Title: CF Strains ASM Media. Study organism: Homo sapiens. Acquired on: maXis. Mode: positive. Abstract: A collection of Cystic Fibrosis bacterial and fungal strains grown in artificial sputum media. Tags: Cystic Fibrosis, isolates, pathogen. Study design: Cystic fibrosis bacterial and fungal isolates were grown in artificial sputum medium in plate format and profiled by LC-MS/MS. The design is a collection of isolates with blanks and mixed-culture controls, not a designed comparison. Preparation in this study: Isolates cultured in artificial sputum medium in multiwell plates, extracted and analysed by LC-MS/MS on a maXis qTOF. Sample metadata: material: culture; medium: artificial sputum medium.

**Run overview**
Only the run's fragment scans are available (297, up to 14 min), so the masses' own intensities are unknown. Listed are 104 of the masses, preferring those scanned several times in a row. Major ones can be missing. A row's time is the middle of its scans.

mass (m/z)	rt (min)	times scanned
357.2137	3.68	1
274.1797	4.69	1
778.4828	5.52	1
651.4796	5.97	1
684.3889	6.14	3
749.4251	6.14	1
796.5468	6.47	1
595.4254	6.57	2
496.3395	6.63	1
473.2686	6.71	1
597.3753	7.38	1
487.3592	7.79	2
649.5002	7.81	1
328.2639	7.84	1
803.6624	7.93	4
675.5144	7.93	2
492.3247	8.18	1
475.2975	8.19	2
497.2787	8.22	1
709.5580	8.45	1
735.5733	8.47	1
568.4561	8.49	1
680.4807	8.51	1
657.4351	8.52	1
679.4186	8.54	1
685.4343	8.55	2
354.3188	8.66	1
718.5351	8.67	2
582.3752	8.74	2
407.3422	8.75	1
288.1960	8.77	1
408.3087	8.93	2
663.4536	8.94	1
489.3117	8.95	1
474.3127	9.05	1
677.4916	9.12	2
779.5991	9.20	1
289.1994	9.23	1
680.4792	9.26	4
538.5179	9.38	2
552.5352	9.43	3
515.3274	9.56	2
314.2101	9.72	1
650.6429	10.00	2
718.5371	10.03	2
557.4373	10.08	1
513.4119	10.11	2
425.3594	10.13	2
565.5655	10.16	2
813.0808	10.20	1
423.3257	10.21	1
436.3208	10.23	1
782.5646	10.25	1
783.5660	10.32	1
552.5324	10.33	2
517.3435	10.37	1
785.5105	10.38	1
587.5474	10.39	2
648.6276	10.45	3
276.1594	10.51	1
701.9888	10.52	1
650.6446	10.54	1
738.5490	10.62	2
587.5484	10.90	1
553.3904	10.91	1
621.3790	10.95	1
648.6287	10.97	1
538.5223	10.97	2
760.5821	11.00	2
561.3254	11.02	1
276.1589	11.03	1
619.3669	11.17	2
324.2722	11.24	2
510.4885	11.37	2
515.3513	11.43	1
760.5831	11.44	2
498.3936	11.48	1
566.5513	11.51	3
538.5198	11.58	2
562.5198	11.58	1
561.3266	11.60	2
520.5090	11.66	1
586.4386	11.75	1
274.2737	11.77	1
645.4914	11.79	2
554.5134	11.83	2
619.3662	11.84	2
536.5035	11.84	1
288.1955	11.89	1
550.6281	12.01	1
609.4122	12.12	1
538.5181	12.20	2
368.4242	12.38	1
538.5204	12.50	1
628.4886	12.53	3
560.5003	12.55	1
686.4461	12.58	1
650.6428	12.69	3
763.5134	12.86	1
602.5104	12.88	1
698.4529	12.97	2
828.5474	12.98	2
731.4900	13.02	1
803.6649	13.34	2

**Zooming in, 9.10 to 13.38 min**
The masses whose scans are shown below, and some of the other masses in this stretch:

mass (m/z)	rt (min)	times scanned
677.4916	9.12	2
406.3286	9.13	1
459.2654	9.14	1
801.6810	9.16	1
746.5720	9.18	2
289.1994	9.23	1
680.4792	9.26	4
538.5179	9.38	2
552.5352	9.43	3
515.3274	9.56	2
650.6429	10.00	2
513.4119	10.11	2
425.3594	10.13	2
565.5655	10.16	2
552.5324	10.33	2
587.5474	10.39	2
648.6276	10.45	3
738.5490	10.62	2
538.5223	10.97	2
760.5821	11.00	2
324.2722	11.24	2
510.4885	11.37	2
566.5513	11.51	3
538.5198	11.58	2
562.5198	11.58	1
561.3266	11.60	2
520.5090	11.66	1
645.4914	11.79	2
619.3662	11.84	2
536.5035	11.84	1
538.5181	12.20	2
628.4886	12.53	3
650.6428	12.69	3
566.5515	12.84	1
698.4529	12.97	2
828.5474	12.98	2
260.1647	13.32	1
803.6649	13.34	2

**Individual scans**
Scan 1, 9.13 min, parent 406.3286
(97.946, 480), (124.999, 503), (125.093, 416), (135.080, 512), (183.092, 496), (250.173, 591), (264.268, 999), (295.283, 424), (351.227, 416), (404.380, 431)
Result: Ion formula probably C25H44NO3+. A better scan would help confirm this. Much of the strong signal is not assigned to this ion.

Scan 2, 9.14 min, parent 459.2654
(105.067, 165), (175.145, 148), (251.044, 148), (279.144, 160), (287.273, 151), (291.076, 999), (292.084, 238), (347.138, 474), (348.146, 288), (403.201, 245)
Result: Neutral losses: C4H8 to 403.201. No confident formula. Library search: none.

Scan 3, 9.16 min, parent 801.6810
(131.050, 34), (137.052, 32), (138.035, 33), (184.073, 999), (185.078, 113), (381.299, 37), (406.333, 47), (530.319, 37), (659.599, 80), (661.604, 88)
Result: [M+H]+ of SM 41:1;O2, C46H93N2O6P (rule-based lipid annotation). Sum composition; the individual chains are not resolved.
Peak formulas, by exact mass: 184.073 C5H15NO4P+; 406.333 C25H44NO3+

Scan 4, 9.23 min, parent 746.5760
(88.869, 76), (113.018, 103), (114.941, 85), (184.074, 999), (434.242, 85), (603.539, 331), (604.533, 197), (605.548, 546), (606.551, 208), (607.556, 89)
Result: Likely the lipid PE 36:1 (C41H80NO8P, [M+H]+). Estimated probability 0.74.
Peak formulas, by exact mass: 184.074 C5H15NO4P+; 603.539 C39H71O4+; 604.533 C38H70NO4+; 605.548 C39H73O4+ (C2H8NO4P lost)

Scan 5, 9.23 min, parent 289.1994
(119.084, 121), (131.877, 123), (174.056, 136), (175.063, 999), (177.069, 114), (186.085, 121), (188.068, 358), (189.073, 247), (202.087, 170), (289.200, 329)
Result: Ion formula probably C18H26NO2+. What was isolated is the M+1 isotope of that ion. Estimated probability 0.79.

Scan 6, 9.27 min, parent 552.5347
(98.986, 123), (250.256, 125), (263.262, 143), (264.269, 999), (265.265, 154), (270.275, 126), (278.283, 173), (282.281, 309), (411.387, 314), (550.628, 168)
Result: ceramide; Cer 18:1;O2/17:0; C35H69NO3; [M+H]+.
Peak formulas, by exact mass: 264.269 C18H34N+; 278.283 C19H36N+; 282.281 C18H36NO+; 411.387 C26H51O3+ (C9H19N lost)

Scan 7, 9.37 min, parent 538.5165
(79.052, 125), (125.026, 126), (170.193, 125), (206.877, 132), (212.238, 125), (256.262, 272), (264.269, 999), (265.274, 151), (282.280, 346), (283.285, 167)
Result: Cer 18:1;O2/16:0, C34H67NO3, [M+H]+; ceramide by its class-specific fragments. Double-bond positions are not determined.
Peak formulas, by exact mass: 212.238 C14H30N+; 256.262 C16H34NO+; 264.269 C18H34N+; 282.280 C18H36NO+

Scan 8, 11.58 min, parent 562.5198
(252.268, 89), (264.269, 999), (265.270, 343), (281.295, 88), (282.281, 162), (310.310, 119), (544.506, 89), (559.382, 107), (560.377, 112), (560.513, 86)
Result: ceramide; Cer 18:1;O2/18:2; C36H67NO3; [M+H]+.
Peak formulas, by exact mass: 252.268 C17H34N+; 264.269 C18H34N+; 282.281 C18H36NO+; 310.310 C20H40NO+; 544.506 C36H66NO2+ (H2O lost)

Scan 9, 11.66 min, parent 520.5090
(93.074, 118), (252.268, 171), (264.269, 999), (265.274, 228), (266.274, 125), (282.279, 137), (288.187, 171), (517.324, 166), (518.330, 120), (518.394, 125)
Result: Level 3: Cer 18:1;O2/16:0 | C34H67NO3 | [M+H-H2O]+.
Peak formulas, by exact mass: 252.268 C17H34N+; 264.269 C18H34N+; 282.279 C18H36NO+

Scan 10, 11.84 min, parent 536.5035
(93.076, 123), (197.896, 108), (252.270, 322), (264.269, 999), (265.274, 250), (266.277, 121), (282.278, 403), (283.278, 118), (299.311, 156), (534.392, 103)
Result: Cer 18:1;O2/16:1, C34H65NO3, [M+H]+; ceramide by its class-specific fragments. Double-bond positions are not determined.
Peak formulas, by exact mass: 252.270 C17H34N+; 264.269 C18H34N+; 282.278 C18H36NO+

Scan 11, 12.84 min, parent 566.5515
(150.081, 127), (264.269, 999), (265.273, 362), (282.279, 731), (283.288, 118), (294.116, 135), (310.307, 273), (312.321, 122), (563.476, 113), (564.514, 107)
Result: Fragments are those of a ceramide. Mass fits Cer 18:1;O2/18:0, C36H71NO3, as [M+H]+. Double-bond positions are not determined.
Peak formulas, by exact mass: 264.269 C18H34N+; 282.279 C18H36NO+

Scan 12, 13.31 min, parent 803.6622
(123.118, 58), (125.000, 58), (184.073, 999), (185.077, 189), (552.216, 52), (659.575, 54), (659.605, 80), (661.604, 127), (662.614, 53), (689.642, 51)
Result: Composition C45H92N2O7P+; not identified further. Estimated probability 0.96.
Peak formulas, by exact mass: 123.118 C9H15+; 125.000 C2H6O4P+; 184.073 C5H15NO4P+; 659.575 C39H80O5P+ (C6H12N2O2 lost)

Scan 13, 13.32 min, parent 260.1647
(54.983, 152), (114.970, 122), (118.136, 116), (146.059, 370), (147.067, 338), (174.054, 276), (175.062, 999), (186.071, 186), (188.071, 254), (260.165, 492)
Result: C16H22NO2+; most likely C16H21NO2 as [M+H]+. No structure assigned. Estimated probability 0.94. Likely class: Quinolines and derivatives.
Peak formulas, by exact mass: 146.059 C9H8NO+ (C7H14O lost); 174.054 C10H8NO2+ (C6H14 lost); 188.071 C11H10NO2+ (C5H12 lost); 260.165 precursor
Chance of each structure for C16H21NO2 [M+H]+: 2-heptyl-3-hydroxy-4(1H)-Quinolone, CCCCCCCc1nc2ccccc2c(O)c1O (43%); not listed (57%)

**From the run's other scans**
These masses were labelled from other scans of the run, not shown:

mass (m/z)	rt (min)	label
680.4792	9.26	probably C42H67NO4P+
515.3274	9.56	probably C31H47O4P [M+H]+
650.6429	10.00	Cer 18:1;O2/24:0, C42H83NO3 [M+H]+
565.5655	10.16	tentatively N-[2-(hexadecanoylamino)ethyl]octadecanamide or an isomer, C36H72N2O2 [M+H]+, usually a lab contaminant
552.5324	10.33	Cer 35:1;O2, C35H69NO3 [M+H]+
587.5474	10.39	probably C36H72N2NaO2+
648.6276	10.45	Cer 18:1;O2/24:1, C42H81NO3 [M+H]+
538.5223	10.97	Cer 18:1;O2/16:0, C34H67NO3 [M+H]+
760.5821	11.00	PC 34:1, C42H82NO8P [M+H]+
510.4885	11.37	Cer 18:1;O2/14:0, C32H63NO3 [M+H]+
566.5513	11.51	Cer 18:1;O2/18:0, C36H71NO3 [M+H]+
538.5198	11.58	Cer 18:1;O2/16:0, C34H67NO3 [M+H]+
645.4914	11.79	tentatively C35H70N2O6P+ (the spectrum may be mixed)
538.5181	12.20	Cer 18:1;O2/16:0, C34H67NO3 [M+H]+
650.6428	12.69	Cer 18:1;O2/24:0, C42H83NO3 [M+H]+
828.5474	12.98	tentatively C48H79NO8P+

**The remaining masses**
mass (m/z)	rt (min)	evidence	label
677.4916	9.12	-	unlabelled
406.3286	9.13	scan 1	tentatively C25H44NO3+ (the spectrum may be mixed)
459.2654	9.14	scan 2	unlabelled
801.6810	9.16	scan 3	SM 41:1;O2, C46H93N2O6P [M+H]+
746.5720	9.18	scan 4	likely PE 36:1, C41H80NO8P [M+H]+
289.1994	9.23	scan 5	perhaps an isotope peak of C18H26NO2+
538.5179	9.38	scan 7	Cer 18:1;O2/16:0, C34H67NO3 [M+H]+
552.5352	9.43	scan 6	Cer 18:1;O2/17:0, C35H69NO3 [M+H]+
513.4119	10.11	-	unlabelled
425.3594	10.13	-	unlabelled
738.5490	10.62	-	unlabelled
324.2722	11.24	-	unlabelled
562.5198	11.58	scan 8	Cer 18:1;O2/18:2, C36H67NO3 [M+H]+
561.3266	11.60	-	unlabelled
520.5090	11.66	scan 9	Cer 18:1;O2/16:0, C34H67NO3 [M+H-H2O]+
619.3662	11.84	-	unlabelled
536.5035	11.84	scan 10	Cer 18:1;O2/16:1, C34H65NO3 [M+H]+
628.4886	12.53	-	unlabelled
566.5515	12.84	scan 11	Cer 18:1;O2/18:0, C36H71NO3 [M+H]+
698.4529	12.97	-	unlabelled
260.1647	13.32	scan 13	probably C16H21NO2 [M+H]+
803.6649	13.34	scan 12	C45H92N2O7P+